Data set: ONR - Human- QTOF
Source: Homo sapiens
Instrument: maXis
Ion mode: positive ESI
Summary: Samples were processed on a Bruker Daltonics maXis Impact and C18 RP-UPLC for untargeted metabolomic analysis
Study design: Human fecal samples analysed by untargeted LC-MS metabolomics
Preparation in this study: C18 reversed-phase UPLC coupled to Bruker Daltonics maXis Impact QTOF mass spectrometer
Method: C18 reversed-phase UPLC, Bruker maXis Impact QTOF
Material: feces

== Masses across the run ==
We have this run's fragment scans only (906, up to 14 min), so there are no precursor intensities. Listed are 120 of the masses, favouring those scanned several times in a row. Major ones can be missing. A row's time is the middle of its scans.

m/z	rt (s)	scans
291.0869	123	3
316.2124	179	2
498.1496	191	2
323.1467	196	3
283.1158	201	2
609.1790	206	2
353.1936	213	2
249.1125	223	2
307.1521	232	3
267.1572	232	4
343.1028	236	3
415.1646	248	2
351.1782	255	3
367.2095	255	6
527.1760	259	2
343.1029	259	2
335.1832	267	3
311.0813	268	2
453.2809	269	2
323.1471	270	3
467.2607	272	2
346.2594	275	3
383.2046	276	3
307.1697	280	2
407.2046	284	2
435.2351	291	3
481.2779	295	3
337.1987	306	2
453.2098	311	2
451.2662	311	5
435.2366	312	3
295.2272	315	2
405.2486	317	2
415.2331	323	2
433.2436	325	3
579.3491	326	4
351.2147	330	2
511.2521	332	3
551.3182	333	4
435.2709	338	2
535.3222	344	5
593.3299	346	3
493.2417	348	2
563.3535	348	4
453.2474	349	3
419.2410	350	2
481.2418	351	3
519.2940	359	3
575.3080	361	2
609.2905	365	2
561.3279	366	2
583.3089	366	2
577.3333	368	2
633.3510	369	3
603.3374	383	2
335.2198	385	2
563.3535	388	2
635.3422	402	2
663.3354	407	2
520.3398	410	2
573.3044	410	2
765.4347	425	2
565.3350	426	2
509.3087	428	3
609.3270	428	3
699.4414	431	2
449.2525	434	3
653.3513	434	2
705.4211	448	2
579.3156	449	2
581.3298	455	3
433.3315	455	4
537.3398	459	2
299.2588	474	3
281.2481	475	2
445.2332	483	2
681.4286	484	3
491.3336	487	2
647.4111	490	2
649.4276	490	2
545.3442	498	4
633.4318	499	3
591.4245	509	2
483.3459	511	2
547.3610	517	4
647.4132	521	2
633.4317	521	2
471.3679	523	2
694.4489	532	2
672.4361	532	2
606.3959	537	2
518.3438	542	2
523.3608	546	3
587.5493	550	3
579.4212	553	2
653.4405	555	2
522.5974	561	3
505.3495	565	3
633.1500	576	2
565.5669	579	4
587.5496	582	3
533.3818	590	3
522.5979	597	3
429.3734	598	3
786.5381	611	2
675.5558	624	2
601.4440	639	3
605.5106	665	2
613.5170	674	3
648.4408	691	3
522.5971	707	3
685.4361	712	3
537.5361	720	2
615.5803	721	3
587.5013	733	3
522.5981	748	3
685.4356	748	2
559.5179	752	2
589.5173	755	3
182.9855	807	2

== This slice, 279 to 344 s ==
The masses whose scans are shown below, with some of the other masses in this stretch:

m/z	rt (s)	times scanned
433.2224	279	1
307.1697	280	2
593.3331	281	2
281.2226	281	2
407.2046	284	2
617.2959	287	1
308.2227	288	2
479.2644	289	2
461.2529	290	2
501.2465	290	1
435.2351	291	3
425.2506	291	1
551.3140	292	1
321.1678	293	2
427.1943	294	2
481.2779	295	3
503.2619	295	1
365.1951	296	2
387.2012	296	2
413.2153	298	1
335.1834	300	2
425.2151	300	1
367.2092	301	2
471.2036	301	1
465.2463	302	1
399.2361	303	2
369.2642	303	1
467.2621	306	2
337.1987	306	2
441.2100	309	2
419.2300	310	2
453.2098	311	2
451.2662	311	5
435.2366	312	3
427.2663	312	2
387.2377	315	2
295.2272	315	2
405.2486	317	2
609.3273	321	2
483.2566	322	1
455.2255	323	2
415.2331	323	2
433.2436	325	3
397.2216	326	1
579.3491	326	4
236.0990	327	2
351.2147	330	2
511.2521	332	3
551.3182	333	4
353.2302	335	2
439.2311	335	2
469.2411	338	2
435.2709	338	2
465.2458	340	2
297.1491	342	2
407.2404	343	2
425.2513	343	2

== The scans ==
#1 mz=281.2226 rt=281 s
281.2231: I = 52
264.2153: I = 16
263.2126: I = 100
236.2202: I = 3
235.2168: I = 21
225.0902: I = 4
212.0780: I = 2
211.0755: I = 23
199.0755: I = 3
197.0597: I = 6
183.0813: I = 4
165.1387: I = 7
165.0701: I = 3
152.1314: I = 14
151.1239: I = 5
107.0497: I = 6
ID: Mass differences fit H2O to 263.2126, CH2O2 to 235.2168. Ranked ion formulas (unconfirmed): C16H29N2O2+ 0.94. Top candidate: [M+H]+ of C16H28N2O2. If C16H29N2O2+: fragment formulas: 263.2126 C16H27N2O+, 235.2168 C15H27N2+, 165.1387 C10H17N2+, 151.1239 C9H15N2+, 107.0497 C7H7O+. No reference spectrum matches.

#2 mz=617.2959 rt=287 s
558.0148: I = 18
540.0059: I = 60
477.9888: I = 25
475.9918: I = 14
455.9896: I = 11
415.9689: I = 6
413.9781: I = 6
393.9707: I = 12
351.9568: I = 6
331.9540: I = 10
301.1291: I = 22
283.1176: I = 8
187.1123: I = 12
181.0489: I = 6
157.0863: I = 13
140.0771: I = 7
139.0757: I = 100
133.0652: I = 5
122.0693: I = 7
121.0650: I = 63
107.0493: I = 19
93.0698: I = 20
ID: Ion formula probably C33H45O11+. Confidence 0.78.
Peaks: 301.1291: C14H21O7+ | 283.1176: C14H19O6+ | 187.1123: C13H15O+ | 157.0863: C8H13O3+ | 139.0757: C8H11O2+ | 133.0652: C9H9O+ | 121.0650: C8H9O+ | 107.0493: C7H7O+ | 93.0698: C7H9+

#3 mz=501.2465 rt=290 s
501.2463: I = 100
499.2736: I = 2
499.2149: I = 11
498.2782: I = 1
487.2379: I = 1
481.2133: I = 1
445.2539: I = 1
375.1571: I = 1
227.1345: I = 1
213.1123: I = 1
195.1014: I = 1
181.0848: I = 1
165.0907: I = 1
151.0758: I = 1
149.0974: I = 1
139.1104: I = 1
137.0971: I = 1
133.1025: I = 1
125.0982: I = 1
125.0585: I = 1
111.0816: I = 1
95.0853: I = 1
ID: Ion formula probably C26H38NaO8+.

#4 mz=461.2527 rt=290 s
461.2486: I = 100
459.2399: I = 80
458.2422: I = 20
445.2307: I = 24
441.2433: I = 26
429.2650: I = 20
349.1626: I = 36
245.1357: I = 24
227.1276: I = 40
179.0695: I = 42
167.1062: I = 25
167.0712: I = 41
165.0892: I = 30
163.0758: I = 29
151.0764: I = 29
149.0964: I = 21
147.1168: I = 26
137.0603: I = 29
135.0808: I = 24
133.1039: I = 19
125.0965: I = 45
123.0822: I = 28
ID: Low-mass fragments fit 167.0712 C9H11O3+, 149.0964 C10H13O+, 147.1168 C11H15+, 137.0603 C8H9O2+, 135.0808 C9H11O+, 125.0965 C8H13O+. Formula: undetermined. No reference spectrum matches.

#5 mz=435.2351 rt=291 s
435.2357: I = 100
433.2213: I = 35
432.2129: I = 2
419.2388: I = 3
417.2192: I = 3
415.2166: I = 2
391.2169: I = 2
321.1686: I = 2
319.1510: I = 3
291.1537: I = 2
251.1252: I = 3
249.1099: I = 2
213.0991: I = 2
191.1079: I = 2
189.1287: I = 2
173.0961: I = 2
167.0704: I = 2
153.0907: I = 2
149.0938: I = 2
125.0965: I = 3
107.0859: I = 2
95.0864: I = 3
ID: Ion formula probably C22H36NaO7+. This scan alone may not settle the call.

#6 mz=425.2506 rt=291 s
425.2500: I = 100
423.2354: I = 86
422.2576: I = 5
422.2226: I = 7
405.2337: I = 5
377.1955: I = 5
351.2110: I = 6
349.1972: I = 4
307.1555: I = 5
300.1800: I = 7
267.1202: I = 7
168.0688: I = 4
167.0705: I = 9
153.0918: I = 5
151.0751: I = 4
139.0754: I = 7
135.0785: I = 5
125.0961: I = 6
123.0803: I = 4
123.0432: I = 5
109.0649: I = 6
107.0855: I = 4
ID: Low-mass fragments fit 153.0918 C9H13O2+, 125.0961 C8H13O+, 109.0649 C7H9O+. Ranked ion formulas (unconfirmed): C18H37N2O9+ 0.36. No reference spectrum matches.

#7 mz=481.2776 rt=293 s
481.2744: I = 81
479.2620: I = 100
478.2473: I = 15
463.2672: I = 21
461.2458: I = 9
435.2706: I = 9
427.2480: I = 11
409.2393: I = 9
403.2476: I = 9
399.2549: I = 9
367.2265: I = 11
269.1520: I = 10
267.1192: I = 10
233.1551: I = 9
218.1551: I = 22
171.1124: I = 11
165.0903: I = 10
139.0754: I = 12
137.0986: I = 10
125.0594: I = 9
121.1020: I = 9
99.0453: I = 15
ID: Mass differences fit H2O to 463.2672. Low-mass fragments fit 121.1020 C9H13+. Formula: undetermined. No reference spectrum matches.

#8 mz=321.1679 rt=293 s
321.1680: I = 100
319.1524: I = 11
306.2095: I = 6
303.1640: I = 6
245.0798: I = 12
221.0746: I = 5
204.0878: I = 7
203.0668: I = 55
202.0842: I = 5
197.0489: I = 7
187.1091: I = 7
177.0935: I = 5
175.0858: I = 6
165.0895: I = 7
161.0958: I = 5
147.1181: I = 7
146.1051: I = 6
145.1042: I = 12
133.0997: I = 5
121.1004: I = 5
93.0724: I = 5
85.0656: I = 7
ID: Ion formula probably C16H26NaO5+. This scan alone may not settle the call.

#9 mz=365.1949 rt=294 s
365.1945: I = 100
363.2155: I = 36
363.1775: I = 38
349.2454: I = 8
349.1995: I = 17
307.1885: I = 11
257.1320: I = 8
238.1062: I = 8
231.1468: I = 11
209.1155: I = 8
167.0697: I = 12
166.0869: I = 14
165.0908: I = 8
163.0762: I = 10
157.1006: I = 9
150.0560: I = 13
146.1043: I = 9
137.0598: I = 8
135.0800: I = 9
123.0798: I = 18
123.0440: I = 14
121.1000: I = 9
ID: Ion formula probably C18H30NaO6+. This scan alone may not settle the call.

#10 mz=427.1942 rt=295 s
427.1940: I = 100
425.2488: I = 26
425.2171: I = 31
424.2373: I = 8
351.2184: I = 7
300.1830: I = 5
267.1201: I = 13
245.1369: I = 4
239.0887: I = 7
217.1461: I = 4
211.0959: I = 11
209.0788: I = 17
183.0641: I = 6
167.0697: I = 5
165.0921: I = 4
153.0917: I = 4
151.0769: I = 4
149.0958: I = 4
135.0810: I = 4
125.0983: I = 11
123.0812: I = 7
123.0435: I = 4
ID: Low-mass fragments fit 153.0917 C9H13O2+, 135.0810 C9H11O+, 123.0812 C8H11O+. Formula: undetermined. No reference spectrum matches.

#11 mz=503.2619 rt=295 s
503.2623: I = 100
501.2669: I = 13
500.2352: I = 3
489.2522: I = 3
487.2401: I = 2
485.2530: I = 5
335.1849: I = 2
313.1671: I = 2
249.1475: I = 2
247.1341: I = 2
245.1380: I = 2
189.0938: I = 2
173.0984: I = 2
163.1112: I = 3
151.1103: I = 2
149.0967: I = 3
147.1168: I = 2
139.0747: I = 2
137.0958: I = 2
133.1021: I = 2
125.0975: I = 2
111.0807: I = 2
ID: Ion formula probably C26H40NaO8+. Confidence 0.80.
Peaks: 503.2623: precursor | 485.2530: C26H38NaO7+ | 249.1475: C13H22NaO3+ | 247.1341: C15H19O3+ | 245.1380: C12H21O5+ | 163.1112: C11H15O+ | 151.1103: C8H16NaO+ | 149.0967: C10H13O+ | 147.1168: C11H15+ | 139.0747: C8H11O2+ | 137.0958: C9H13O+ | 133.1021: C10H13+ | 111.0807: C7H11O+

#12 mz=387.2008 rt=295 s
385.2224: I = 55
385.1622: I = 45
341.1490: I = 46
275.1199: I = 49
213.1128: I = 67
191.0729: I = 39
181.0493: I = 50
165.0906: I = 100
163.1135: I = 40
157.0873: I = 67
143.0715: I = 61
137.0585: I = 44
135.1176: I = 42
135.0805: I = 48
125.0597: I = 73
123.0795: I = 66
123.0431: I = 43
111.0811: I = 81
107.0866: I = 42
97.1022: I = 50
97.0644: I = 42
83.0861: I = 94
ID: Ion formula probably C19H31O8+. This scan alone may not settle the call.

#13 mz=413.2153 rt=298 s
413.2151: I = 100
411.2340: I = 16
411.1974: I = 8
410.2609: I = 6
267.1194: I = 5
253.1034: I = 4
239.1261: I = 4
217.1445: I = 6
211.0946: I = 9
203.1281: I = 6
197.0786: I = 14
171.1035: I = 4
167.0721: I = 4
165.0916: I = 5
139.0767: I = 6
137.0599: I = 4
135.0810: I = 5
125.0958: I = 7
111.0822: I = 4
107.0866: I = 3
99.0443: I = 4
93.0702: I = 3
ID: Ion formula probably C19H34NaO8+. Confidence 0.53.
Peaks: 413.2151: precursor | 239.1261: C11H20NaO4+ | 217.1445: C11H21O4+ | 211.0946: C9H16NaO4+ | 203.1281: C10H19O4+ | 197.0786: C8H14NaO4+ | 165.0916: C10H13O2+ | 137.0599: C8H9O2+ | 135.0810: C9H11O+ | 125.0958: C8H13O+ | 107.0866: C8H11+ | 99.0443: C5H7O2+ | 93.0702: C7H9+

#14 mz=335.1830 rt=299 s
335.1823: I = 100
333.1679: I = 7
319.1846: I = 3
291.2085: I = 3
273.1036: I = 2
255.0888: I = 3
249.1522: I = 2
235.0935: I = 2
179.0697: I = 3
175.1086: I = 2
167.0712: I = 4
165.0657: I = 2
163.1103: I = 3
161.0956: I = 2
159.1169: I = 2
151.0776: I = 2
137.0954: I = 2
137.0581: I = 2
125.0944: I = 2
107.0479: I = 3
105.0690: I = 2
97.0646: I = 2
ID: Ion formula probably C17H28NaO5+. This scan alone may not settle the call.

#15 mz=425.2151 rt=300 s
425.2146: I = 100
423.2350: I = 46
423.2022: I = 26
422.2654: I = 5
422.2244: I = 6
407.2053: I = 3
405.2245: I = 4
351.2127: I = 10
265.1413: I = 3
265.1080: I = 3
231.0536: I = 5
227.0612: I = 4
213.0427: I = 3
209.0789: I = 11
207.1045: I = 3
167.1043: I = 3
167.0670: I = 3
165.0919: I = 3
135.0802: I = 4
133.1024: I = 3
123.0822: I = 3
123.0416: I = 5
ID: Low-mass fragments fit 165.0919 C10H13O2+. Formula: undetermined. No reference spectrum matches.

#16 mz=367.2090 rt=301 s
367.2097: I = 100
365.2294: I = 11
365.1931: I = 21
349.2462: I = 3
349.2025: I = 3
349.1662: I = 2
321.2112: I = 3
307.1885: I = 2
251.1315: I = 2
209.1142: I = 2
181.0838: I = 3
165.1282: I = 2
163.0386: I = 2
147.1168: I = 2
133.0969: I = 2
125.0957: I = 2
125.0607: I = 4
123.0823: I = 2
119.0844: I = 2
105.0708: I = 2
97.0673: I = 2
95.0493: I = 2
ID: Ion formula probably C18H32NaO6+.

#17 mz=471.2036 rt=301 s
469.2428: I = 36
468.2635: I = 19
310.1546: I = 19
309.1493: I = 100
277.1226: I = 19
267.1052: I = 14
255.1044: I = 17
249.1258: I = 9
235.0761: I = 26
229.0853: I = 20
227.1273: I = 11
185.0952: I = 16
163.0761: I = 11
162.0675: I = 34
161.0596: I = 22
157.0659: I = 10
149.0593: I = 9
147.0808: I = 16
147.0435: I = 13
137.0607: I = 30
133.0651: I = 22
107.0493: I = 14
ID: Ion formula probably C26H31O8+. Confidence 0.54.
Peaks: 309.1493: C20H21O3+ | 277.1226: C19H17O2+ | 235.0761: C16H11O2+ | 227.1273: C12H19O4+ | 163.0761: C10H11O2+ | 162.0675: C10H10O2+• | 161.0596: C10H9O2+ | 157.0659: C11H9O+ | 149.0593: C9H9O2+ | 147.0808: C10H11O+ | 147.0435: C9H7O2+ | 137.0607: C8H9O2+ | 133.0651: C9H9O+ | 107.0493: C7H7O+

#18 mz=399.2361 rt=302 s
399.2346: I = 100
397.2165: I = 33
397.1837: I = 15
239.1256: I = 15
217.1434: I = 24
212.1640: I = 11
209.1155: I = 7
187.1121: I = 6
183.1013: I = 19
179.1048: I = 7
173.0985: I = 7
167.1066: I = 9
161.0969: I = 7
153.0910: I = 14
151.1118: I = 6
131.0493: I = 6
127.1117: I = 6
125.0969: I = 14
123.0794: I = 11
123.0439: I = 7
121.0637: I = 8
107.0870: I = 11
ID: Low-mass fragments fit 151.1118 C10H15O+, 127.1117 C8H15O+, 125.0969 C8H13O+. Formula: undetermined. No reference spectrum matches.

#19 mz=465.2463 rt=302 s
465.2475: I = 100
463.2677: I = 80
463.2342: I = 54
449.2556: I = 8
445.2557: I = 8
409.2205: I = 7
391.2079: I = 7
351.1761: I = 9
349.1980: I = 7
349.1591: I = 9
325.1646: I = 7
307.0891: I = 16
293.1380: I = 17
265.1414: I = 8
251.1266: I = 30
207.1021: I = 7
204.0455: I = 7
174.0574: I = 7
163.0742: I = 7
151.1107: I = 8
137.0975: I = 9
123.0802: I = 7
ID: Formula: undetermined. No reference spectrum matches.

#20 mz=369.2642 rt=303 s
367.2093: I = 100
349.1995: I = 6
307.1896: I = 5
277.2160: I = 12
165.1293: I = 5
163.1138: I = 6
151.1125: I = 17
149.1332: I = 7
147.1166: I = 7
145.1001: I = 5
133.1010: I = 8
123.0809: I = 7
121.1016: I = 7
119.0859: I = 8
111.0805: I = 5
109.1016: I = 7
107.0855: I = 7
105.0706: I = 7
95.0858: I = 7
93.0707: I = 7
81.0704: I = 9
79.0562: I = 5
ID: Likely formula C21H36O5 ([M+H]+, ion C21H37O5+). Much of the strong signal is not assigned to this ion.

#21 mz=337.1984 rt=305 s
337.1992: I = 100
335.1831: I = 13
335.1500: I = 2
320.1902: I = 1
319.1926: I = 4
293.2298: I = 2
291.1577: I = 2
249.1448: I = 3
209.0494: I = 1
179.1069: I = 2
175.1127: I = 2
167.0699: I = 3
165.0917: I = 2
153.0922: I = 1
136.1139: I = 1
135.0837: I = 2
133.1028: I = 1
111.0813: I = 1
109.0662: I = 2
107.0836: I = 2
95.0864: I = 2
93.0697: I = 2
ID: Ion formula probably C17H30NaO5+. This scan alone may not settle the call.

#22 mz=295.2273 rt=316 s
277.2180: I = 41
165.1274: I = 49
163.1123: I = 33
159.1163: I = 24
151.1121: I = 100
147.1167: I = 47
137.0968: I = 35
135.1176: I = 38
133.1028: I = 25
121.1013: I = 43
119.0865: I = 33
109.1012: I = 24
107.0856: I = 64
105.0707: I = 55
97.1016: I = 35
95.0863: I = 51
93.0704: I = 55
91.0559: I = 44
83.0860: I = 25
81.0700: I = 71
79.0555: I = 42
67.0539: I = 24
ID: Likely formula C18H30O3 ([M+H]+, ion C18H31O3+). Confidence 0.93.
Peaks: 165.1274: C11H17O+ | 163.1123: C11H15O+ | 159.1163: C12H15+ | 151.1121: C10H15O+ | 147.1167: C11H15+ | 137.0968: C9H13O+ | 135.1176: C10H15+ | 121.1013: C9H13+ | 119.0865: C9H11+ | 109.1012: C8H13+ | 107.0856: C8H11+ | 105.0707: C8H9+ | 97.1016: C7H13+ | 95.0863: C7H11+ | 93.0704: C7H9+ | 83.0860: C6H11+ | 81.0700: C6H9+ | 67.0539: C5H7+

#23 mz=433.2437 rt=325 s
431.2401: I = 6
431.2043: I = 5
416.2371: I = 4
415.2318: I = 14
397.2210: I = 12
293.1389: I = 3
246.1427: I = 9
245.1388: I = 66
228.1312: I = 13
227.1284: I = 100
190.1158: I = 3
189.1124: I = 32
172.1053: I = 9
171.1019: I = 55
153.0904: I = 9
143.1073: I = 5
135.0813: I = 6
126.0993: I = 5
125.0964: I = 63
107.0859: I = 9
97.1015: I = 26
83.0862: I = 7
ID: Ion formula probably C21H37O9+.
Peaks: 245.1388: C12H21O5+ | 227.1284: C12H19O4+ | 189.1124: C9H17O4+ | 171.1019: C9H15O3+ | 153.0904: C9H13O2+ | 143.1073: C8H15O2+ | 135.0813: C9H11O+ | 125.0964: C8H13O+ | 107.0859: C8H11+ | 97.1015: C7H13+ | 83.0862: C6H11+

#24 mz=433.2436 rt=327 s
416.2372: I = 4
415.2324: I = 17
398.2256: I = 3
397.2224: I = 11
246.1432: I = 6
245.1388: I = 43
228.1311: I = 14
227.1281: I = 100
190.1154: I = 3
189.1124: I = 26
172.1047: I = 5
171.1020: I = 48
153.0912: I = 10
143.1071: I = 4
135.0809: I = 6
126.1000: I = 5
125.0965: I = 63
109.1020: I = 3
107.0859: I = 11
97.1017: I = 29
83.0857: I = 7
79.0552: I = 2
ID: Ion formula probably C21H37O9+.
Peaks: 415.2324: C21H35O8+ | 397.2224: C21H33O7+ | 245.1388: C12H21O5+ | 227.1281: C12H19O4+ | 189.1124: C9H17O4+ | 171.1020: C9H15O3+ | 153.0912: C9H13O2+ | 135.0809: C9H11O+ | 125.0965: C8H13O+ | 107.0859: C8H11+ | 97.1017: C7H13+ | 83.0857: C6H11+

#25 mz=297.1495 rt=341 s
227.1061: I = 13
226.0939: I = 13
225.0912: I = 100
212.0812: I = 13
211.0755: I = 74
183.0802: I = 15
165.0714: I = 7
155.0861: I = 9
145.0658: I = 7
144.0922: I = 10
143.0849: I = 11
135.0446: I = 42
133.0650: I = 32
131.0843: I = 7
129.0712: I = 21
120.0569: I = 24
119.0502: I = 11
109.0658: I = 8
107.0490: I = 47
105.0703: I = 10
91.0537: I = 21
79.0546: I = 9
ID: The ion is C19H21O3+. Confidence 0.99.
Peaks: 225.0912: C15H13O2+ | 211.0755: C14H11O2+ | 183.0802: C13H11O+ | 155.0861: C12H11+ | 145.0658: C10H9O+ | 143.0849: C11H11+ | 135.0446: C8H7O2+ | 133.0650: C9H9O+ | 120.0569: C8H8O+• | 119.0502: C8H7O+ | 109.0658: C7H9O+ | 107.0490: C7H7O+ | 105.0703: C8H9+ | 91.0537: C7H7+ | 79.0546: C6H7+

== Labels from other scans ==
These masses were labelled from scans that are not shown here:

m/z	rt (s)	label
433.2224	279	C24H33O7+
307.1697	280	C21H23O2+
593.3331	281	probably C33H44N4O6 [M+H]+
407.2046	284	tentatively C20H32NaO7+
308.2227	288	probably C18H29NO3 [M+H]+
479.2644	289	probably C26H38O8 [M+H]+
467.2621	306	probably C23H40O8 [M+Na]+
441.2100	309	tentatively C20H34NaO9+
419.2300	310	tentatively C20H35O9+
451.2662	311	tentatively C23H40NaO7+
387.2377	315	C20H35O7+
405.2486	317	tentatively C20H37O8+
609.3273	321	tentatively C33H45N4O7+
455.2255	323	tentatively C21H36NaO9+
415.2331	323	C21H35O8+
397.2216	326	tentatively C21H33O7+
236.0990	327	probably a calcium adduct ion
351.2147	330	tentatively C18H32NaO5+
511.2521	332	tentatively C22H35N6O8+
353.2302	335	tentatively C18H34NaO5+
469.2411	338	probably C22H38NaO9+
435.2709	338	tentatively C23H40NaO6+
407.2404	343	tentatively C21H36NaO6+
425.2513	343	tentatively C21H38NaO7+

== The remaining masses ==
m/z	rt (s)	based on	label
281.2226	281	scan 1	unknown
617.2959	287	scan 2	tentatively C33H45O11+
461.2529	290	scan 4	unknown
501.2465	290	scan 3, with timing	probably [M+Na]+ of the molecule that gives 479.2644 (C26H38O8)
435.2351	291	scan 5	tentatively C22H36NaO7+
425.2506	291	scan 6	unknown
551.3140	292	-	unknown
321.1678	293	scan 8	tentatively C16H26NaO5+
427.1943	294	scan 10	unknown
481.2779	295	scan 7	unknown
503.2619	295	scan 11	tentatively C26H40NaO8+
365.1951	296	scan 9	tentatively C18H30NaO6+
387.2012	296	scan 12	tentatively C19H31O8+
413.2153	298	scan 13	tentatively C19H34NaO8+
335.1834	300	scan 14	tentatively C17H28NaO5+
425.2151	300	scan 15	unknown
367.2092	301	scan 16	tentatively C18H32NaO6+
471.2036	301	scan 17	tentatively C26H31O8+
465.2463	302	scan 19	unknown
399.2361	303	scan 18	unknown
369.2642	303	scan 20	probably C21H36O5 [M+H]+ (the spectrum may be mixed)
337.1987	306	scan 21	tentatively C17H30NaO5+
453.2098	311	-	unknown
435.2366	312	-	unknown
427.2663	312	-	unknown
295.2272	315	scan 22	probably C18H30O3 [M+H]+
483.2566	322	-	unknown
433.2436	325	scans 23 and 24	tentatively C21H37O9+
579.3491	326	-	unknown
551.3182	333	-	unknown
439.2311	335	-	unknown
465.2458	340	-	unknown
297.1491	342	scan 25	C19H21O3+

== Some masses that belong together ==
- At 289 s, 2 masses probably come from one molecule, C26H38O8: 479.2644 [M+H]+ and 501.2465 [M+Na]+.